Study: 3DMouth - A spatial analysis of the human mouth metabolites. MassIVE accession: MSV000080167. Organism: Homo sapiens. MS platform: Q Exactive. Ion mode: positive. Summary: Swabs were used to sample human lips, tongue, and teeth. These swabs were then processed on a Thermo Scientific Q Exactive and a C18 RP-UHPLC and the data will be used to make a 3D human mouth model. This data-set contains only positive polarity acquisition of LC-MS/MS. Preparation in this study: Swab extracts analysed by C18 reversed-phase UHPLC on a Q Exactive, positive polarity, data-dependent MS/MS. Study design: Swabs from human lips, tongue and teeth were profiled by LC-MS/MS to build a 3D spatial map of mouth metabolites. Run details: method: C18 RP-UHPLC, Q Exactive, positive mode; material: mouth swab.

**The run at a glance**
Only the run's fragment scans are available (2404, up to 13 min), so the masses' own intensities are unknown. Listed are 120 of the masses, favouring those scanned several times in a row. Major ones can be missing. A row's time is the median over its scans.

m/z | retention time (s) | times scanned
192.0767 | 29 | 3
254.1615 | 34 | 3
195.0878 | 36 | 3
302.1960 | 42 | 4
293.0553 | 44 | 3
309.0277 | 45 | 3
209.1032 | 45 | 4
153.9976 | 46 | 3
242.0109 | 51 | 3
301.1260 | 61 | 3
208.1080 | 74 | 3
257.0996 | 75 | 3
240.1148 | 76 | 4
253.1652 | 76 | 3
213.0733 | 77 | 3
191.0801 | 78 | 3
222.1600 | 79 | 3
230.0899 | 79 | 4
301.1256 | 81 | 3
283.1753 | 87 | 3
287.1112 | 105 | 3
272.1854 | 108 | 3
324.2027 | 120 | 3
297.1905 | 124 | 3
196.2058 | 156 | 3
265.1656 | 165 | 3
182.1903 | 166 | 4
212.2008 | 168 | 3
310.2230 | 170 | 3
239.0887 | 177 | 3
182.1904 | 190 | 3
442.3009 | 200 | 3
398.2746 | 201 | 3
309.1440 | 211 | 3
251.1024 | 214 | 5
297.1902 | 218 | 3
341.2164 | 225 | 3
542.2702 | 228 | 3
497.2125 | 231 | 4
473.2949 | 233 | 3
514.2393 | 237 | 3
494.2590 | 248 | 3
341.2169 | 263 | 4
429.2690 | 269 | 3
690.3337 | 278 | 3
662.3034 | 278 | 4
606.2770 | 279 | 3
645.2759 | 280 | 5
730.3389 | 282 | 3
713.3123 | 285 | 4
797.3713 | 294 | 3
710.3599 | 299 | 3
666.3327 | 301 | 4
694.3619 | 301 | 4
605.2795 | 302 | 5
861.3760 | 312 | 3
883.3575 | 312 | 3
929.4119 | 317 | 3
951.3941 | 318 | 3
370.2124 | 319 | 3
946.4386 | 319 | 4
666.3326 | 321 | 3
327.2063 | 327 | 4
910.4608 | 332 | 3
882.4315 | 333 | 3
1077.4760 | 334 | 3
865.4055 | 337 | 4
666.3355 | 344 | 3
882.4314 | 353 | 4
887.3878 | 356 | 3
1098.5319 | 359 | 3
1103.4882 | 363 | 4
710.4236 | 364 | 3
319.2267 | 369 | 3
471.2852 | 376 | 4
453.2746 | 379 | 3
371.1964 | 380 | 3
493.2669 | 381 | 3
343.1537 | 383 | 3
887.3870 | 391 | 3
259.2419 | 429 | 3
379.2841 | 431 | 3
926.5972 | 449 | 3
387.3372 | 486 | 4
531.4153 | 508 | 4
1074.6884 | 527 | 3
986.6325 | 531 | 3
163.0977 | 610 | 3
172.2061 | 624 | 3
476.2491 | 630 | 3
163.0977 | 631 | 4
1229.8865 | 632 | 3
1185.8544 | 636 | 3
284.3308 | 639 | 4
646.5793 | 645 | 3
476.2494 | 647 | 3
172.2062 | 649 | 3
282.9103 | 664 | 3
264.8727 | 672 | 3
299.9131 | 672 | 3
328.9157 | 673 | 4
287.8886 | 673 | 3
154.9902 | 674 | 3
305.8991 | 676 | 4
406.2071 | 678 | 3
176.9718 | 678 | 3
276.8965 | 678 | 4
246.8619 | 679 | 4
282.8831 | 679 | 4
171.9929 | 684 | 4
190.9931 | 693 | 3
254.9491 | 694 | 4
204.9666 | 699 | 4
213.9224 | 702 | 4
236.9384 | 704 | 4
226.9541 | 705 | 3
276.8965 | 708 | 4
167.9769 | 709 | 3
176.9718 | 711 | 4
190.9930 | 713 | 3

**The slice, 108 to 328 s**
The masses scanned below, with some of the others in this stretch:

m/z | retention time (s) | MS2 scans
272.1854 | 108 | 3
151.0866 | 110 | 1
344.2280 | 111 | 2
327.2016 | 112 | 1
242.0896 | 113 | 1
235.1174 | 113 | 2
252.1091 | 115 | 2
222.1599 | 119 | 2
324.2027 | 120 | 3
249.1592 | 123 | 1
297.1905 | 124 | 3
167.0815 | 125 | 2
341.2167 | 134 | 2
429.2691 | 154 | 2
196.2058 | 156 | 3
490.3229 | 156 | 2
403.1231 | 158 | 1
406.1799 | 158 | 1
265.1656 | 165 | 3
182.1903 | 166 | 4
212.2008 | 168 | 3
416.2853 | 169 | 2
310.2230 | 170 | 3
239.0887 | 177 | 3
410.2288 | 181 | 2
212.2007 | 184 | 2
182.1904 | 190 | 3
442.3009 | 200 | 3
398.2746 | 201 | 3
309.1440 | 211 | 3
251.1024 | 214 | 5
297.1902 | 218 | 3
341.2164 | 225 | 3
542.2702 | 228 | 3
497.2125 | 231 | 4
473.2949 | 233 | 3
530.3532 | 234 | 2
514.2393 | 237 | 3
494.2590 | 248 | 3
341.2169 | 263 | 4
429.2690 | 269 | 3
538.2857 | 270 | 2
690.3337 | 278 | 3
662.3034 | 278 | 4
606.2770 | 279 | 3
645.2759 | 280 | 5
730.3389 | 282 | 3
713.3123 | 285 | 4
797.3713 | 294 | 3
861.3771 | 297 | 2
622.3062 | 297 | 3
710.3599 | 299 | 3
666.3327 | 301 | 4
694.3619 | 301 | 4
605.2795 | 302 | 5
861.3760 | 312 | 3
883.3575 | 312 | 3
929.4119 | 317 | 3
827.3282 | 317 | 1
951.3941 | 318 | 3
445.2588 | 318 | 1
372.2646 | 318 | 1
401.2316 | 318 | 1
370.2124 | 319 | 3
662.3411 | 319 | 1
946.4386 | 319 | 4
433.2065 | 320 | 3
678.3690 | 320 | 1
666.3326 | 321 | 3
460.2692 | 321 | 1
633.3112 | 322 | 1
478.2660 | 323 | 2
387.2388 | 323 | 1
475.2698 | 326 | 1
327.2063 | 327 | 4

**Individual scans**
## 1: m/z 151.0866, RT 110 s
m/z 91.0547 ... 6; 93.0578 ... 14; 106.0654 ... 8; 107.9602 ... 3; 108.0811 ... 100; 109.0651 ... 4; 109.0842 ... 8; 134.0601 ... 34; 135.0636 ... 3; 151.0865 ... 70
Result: Fragment formulas: 134.0601 C8H8NO+, 108.0811 C7H10N+, 106.0654 C7H8N+, 91.0547 C7H7+. The ion is C8H11N2O+.

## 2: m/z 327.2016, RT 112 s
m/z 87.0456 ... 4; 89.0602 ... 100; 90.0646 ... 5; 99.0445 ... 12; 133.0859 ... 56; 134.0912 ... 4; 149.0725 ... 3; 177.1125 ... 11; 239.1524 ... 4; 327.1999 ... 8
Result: Fragment formulas: 133.0859 C6H13O3+, 89.0602 C4H9O2+. Likely heptaethylene glycol, OCCOCCOCCOCCOCCOCCOCCO (C14H30O8, [M+H]+). Likely class: Organooxygen compounds.
Candidates for C14H30O8 [M+H]+, with the chance of each: heptaethylene glycol, OCCOCCOCCOCCOCCOCCOCCO 0.71 | something else 0.29

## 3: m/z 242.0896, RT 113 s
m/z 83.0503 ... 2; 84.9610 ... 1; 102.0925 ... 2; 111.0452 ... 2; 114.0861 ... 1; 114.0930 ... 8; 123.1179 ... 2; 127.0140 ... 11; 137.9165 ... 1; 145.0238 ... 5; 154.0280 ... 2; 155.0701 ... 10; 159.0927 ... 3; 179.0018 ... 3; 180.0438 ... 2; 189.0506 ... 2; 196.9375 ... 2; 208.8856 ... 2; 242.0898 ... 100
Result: The ion is C11H13N3NaO2+. Another ion of the same compound would help confirm this.

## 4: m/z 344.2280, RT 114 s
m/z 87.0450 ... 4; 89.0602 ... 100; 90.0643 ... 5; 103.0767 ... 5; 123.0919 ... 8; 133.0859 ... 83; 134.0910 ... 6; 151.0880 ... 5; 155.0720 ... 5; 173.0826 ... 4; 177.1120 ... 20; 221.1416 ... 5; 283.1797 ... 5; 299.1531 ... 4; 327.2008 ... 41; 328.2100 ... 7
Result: Comes out with scan 2, and the two masses fit one molecule, C14H30O8, as [M+H]+ there and [M+NH4]+ here. Assigned ions: 133.0859 C6H13O3+, 89.0602 C4H9O2+. C14H30O8, seen as [M+NH4]+; assigned to heptaethylene glycol, OCCOCCOCCOCCOCCOCCOCCO. Likely class: Organooxygen compounds.
Candidates for C14H30O8 [M+NH4]+, with the chance of each: heptaethylene glycol, OCCOCCOCCOCCOCCOCCOCCO 0.95 | something else 0.05

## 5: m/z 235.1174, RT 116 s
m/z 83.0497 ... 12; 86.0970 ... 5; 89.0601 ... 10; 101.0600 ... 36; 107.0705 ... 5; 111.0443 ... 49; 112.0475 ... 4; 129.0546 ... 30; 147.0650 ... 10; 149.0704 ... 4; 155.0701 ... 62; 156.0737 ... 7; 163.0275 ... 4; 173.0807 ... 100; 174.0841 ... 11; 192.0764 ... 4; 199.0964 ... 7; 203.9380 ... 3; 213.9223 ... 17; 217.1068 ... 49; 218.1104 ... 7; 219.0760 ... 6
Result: Likely formula C10H18O6 ([M+H]+, ion C10H19O6+).
Candidates for C10H18O6 [M+H]+, with the chance of each: 6-[2-(2-hydroxyethoxy)ethoxy]-6-oxohexanoic acid, O=C(O)CCCCC(=O)OCCOCCO 0.10 | bis(2-hydroxyethyl) hexanedioate, O=C(CCCCC(=O)OCCO)OCCO 0.06 | something else 0.84

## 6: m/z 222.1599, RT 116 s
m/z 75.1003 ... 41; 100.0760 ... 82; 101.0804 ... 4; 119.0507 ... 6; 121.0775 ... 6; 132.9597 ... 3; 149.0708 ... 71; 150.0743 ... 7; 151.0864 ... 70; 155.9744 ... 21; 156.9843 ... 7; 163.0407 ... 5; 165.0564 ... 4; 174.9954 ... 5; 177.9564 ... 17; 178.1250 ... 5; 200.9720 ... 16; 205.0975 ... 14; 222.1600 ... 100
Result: Likely formula C12H19N3O ([M+H]+, ion C12H20N3O+).
Candidates for C12H19N3O [M+H]+, with the chance of each: 3-(3-amino-4-methylphenyl)-1,1-diethylurea, CCN(CC)C(=O)Nc1ccc(C)c(N)c1 0.12 | 3-(3-amino-2-methylphenyl)-1,1-diethylurea, CCN(CC)C(=O)Nc1cccc(N)c1C 0.11 | 3-(5-amino-2-methylphenyl)-1,1-diethylurea, CCN(CC)C(=O)Nc1cc(N)ccc1C 0.08 | something else 0.69

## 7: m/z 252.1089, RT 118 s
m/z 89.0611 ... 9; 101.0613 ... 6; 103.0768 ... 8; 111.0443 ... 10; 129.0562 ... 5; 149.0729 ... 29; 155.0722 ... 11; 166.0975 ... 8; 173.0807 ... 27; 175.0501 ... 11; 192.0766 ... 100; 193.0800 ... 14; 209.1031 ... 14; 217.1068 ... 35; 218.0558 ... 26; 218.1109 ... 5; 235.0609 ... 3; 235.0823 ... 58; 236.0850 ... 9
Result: Fragment formulas: 235.0823 C10H11N4O3+, 209.1031 C9H13N4O2+, 192.0766 C9H10N3O2+. Likely formula C10H13N5O3 ([M+H]+, ion C10H14N5O3+).

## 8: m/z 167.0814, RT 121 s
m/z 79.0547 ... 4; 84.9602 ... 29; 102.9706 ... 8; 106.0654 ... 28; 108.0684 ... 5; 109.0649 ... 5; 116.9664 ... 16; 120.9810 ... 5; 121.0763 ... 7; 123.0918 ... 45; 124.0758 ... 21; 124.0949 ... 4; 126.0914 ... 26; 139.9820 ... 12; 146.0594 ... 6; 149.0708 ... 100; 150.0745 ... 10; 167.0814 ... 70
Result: Likely formula C8H10N2O2 ([M+H]+, ion C8H11N2O2+).

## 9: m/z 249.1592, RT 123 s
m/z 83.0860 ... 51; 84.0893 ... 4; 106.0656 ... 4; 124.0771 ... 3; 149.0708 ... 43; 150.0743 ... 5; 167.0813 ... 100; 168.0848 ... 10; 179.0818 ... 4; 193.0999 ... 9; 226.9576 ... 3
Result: Peaks explained: 167.0813 C8H11N2O2+, 149.0708 C8H9N2O+, 83.0860 C6H11+. Likely formula C14H20N2O2 ([M+H]+, ion C14H21N2O2+).

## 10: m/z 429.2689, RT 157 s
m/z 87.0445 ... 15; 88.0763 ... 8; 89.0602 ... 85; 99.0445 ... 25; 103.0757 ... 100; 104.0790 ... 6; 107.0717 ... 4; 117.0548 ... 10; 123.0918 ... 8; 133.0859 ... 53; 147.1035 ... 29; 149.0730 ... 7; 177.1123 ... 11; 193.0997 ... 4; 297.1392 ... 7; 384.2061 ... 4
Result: Assigned product ions: 133.0859 C6H13O3+, 103.0757 C5H11O2+, 89.0602 C4H9O2+. Likely nonaethylene glycol monomethyl ether, COCCOCCOCCOCCOCCOCCOCCOCCOCCO (C19H40O10, [M+H]+).
Candidates for C19H40O10 [M+H]+, with the chance of each: nonaethylene glycol monomethyl ether, COCCOCCOCCOCCOCCOCCOCCOCCOCCO 0.75 | something else 0.25

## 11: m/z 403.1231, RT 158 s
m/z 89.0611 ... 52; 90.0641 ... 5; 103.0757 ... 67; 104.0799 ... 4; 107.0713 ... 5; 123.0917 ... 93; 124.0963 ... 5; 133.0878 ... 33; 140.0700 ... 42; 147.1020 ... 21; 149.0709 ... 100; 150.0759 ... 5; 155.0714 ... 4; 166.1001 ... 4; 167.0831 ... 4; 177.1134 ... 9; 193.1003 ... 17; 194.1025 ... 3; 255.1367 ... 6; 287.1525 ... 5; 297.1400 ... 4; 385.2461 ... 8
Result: Small ions: 123.0917 C7H11N2+, 89.0611 C4H9O2+. Often a marker: 89.0611 (polyethylene glycol unit); isomers are possible. Ranked ion formulas (unconfirmed): C21H20N2NaO5+ 0.15.

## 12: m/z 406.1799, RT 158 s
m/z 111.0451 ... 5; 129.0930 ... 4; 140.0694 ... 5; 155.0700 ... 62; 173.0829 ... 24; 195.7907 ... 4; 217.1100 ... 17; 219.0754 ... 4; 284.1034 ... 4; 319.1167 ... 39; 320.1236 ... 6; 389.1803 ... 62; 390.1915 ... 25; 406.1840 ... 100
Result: Best ion formula, uncertain: C19H29NNaO7+. Another ion of the same compound would help confirm this.

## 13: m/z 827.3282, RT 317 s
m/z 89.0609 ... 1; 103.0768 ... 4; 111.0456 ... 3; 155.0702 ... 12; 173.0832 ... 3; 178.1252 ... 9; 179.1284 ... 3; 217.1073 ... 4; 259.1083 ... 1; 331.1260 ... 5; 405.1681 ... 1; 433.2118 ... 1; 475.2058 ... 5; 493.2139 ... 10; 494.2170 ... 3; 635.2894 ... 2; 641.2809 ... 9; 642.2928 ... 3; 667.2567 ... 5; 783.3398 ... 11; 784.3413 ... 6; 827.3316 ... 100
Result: Precursor loses CO2 to 783.3398. Small ions: 111.0456 C6H7O2+, 103.0768 C5H11O2+, 89.0609 C4H9O2+.

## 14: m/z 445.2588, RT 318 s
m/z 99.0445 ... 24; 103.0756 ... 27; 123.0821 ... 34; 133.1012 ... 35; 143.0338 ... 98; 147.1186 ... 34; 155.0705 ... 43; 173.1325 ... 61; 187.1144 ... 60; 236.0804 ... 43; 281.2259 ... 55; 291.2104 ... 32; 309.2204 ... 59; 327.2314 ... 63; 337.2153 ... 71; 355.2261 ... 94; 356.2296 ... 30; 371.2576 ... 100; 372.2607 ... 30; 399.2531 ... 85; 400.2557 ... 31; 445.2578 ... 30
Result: Precursor loses CH2O2 to 399.2531, C2H2O3 to 371.2576. Best ion formula, uncertain: C26H37O6+.

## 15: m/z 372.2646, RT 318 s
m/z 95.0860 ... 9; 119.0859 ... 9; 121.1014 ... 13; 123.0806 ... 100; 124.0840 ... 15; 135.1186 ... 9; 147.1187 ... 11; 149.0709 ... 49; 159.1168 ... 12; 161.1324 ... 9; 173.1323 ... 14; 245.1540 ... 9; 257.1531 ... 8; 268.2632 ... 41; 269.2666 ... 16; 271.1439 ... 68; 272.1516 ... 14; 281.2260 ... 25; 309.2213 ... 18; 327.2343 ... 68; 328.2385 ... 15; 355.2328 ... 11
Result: Small ions: 121.1014 C9H13+, 119.0859 C9H11+, 95.0860 C7H11+. Ranked ion formulas (unconfirmed): C22H34N3O2+ 0.14.

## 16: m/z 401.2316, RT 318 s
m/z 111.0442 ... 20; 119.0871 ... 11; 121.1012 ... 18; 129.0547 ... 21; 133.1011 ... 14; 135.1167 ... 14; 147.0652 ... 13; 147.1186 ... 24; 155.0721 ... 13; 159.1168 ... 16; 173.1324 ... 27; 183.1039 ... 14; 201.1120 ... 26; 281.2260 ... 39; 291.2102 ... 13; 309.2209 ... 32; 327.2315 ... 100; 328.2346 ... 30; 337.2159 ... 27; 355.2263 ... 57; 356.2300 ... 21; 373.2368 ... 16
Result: Precursor loses CO to 373.2368, CH2O2 to 355.2263, CH2O2 + H2O to 337.2159, C2H2O3 to 327.2315. Fragments: 355.2263 C23H31O3+, 337.2159 C23H29O2+, 327.2315 C22H31O2+, 309.2209 C22H29O+, 281.2260 C21H29+, 173.1324 C13H17+. Best ion formula, uncertain: C24H33O5+.
Candidates, with the chance of each: CC(C)C1=CC23CCC4C(C)(C(=O)O)CCCC4(C)C2CC1C1C(=O)OC(=O)C13 as [M+H]+ 0.09 | CC(C)C1=CC23CCC4C(C)(C(=O)O)CCCC4(C)C2CC1C(C(=O)O)C3C(=O)O as [M+H-H2O]+ 0.05 | something else 0.86

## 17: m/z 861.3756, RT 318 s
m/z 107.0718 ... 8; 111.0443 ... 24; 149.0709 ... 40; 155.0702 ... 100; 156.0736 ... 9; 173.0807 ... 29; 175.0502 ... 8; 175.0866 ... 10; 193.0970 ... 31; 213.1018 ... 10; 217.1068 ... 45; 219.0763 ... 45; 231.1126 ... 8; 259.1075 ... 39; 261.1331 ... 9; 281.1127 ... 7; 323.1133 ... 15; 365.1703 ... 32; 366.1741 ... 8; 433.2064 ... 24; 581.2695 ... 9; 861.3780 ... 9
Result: Not annotated.

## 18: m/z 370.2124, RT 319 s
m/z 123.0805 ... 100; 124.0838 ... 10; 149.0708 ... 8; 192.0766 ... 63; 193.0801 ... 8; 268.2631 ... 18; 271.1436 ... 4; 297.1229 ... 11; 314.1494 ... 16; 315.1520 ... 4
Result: Precursor loses C4H8 to 314.1494. Likely formula C21H27N3O3 ([M+H]+, ion C21H28N3O3+).

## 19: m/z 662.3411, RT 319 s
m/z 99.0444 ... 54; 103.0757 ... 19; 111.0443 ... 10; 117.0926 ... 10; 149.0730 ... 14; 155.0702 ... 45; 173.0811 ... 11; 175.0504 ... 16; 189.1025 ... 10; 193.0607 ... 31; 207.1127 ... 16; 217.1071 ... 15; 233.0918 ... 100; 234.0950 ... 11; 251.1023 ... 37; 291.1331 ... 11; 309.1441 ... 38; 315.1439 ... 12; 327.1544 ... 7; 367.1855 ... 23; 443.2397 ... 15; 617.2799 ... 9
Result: Small ions: 117.0926 C6H13O2+.

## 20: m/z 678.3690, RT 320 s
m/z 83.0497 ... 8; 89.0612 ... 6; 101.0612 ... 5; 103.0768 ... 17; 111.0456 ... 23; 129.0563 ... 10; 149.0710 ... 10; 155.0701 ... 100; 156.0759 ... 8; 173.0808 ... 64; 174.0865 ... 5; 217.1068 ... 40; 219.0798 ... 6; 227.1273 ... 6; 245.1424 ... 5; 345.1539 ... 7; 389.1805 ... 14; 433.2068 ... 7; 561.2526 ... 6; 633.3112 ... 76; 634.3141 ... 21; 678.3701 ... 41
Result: Precursor loses C2H7N to 633.3112. Small ions: 111.0456 C6H7O2+, 103.0768 C5H11O2+, 101.0612 C5H9O2+, 89.0612 C4H9O2+.

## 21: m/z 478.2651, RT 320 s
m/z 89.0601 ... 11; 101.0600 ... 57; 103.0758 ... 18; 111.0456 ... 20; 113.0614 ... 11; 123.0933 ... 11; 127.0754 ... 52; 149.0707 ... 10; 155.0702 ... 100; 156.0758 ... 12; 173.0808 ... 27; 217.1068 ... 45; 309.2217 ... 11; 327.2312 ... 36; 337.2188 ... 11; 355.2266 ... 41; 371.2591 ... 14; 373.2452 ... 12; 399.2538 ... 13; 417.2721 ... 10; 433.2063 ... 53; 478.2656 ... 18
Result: Precursor loses C2H7N to 433.2063. Small ions: 123.0933 C7H11N2+, 111.0456 C6H7O2+, 89.0601 C4H9O2+.

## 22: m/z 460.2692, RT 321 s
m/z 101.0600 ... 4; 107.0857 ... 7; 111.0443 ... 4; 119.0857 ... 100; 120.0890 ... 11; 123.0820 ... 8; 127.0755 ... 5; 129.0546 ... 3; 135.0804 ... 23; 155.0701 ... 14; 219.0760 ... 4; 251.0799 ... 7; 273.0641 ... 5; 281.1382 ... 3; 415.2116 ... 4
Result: Best ion formula, uncertain: C26H38NO6+. This scan alone may not settle the call.

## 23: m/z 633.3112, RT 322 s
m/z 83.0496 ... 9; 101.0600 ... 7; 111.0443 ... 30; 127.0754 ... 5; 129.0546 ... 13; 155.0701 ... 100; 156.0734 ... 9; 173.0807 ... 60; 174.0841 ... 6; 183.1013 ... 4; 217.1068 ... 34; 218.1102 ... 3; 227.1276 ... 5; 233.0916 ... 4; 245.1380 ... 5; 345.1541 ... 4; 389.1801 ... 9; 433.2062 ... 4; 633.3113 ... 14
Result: Fragment formulas: 217.1068 C10H17O5+, 173.0807 C8H13O4+. Best ion formula, uncertain: C30H49O14+.

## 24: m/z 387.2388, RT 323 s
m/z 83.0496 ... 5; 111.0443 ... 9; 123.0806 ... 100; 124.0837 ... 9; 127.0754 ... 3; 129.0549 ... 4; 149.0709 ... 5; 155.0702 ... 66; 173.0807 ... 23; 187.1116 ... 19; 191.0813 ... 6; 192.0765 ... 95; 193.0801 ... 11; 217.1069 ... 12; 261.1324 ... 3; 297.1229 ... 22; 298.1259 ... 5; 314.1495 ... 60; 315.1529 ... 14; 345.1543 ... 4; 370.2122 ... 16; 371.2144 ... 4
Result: Appears at about the same time as scan 18, and together they fit one molecule, C21H27N3O3, as [M+H]+ there and [M+NH4]+ here. The ion is then C21H31N4O3+.

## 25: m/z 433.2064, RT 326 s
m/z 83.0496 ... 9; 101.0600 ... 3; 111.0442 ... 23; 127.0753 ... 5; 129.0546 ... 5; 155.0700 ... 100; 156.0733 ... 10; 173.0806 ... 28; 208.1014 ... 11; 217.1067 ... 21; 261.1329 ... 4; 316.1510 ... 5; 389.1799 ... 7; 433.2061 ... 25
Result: Fragments: 217.1067 C10H17O5+, 173.0806 C8H13O4+, 111.0442 C6H7O2+. [M+H]+ of C20H32O10; best candidate, uncertain: 1,4,7,14,17,20-hexaoxacyclohexacosane-8,13,21,26-tetrone, O=C1CCCCC(=O)OCCOCCOC(=O)CCCCC(=O)OCCOCCO1.
Candidates for C20H32O10 [M+H]+, with the chance of each: 1,4,7,14,17,20-hexaoxacyclohexacosane-8,13,21,26-tetrone, O=C1CCCCC(=O)OCCOCCOC(=O)CCCCC(=O)OCCOCCO1 0.67 | something else 0.33

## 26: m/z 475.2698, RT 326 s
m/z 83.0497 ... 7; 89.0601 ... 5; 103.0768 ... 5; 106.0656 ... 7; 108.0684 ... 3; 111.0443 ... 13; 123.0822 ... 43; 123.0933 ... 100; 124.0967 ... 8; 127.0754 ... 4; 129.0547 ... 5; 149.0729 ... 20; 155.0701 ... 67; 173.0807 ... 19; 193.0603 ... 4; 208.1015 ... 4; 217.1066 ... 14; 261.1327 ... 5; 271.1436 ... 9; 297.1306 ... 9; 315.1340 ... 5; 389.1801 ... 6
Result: Small ions: 123.0933 C7H11N2+, 106.0656 C7H8N+, 103.0768 C5H11O2+, 89.0601 C4H9O2+.

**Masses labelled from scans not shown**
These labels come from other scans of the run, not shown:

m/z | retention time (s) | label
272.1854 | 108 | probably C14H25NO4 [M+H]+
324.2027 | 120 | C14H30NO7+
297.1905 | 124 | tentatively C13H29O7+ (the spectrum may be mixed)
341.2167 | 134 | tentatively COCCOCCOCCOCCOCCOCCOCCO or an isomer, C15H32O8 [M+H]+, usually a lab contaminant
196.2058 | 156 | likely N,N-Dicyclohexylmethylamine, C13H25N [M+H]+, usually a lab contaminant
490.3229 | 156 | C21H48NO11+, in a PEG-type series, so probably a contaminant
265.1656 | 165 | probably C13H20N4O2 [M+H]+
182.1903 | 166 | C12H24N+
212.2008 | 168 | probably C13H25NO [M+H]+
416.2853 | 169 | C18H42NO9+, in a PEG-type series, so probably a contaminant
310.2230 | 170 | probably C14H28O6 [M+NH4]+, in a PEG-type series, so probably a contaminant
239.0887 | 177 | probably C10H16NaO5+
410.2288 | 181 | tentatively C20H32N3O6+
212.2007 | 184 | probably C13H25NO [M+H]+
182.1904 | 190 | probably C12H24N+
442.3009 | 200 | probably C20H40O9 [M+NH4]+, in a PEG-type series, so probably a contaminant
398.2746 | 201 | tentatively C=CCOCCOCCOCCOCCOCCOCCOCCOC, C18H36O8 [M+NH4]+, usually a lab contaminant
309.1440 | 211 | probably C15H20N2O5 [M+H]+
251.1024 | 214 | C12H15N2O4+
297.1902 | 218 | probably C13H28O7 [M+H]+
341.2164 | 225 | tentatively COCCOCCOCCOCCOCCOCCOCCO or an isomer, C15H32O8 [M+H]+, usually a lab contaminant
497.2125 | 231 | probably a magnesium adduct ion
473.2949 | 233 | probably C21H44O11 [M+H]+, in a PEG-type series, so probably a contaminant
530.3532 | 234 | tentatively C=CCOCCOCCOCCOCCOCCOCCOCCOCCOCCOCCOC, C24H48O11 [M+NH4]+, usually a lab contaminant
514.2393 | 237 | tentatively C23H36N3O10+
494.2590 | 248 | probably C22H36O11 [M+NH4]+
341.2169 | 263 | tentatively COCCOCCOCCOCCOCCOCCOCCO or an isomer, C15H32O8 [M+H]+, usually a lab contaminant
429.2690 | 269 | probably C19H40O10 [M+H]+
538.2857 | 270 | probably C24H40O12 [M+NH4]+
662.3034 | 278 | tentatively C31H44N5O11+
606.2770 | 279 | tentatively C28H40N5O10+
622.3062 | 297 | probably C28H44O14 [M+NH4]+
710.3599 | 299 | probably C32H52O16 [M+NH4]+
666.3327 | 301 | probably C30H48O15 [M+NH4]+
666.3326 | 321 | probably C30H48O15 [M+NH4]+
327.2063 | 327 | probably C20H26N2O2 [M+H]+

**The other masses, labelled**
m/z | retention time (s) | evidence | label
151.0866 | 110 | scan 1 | C8H11N2O+
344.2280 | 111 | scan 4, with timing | probably [M+NH4]+ of the molecule that gives 327.2016 (likely heptaethylene glycol), usually a lab contaminant
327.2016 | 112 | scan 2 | likely heptaethylene glycol, C14H30O8 [M+H]+, usually a lab contaminant
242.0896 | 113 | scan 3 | probably C11H13N3NaO2+
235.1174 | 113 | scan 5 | probably C10H18O6 [M+H]+
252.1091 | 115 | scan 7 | probably C10H13N5O3 [M+H]+
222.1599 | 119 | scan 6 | probably C12H19N3O [M+H]+
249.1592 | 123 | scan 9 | probably C14H20N2O2 [M+H]+
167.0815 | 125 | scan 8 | probably C8H10N2O2 [M+H]+
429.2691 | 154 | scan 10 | likely nonaethylene glycol monomethyl ether, C19H40O10 [M+H]+, usually a lab contaminant
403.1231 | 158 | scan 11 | unknown
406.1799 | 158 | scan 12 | tentatively C19H29NNaO7+
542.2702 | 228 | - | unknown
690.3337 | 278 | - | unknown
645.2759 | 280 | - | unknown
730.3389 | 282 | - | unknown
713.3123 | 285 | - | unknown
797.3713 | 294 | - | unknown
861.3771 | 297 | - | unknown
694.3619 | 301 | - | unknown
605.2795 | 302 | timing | probably [M+H]+ of the molecule that gives 622.3062 (C28H44O14)
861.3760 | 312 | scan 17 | unknown
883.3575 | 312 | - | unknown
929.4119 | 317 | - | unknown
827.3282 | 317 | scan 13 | unknown
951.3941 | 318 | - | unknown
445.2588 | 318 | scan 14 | tentatively C26H37O6+
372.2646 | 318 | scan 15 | unknown
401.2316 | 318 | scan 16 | tentatively C24H33O5+
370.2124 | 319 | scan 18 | probably C21H27N3O3 [M+H]+
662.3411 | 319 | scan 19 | unknown
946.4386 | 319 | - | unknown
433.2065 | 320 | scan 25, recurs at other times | tentatively 1,4,7,14,17,20-hexaoxacyclohexacosane-8,13,21,26-tetrone, C20H32O10 [M+H]+, usually a lab contaminant (perhaps background, or a peak's tail)
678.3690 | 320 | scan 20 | unknown
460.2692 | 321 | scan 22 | tentatively C26H38NO6+
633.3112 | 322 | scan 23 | tentatively C30H49O14+
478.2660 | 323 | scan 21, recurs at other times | unknown (perhaps background, or a peak's tail)
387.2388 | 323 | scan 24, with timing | probably [M+NH4]+ of the molecule that gives 370.2124 (C21H27N3O3)
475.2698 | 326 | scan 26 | unknown

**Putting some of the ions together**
- At 112 s, 2 masses probably come from one molecule, likely heptaethylene glycol (C14H30O8), usually a lab contaminant: 327.2016 [M+H]+ and 344.2280 [M+NH4]+.
- At 297 s, 2 masses probably come from one molecule, C28H44O14: 622.3062 [M+NH4]+ and 605.2795 [M+H]+.
- At 319 s, 2 masses probably come from one molecule, C21H27N3O3: 370.2124 [M+H]+ and 387.2388 [M+NH4]+.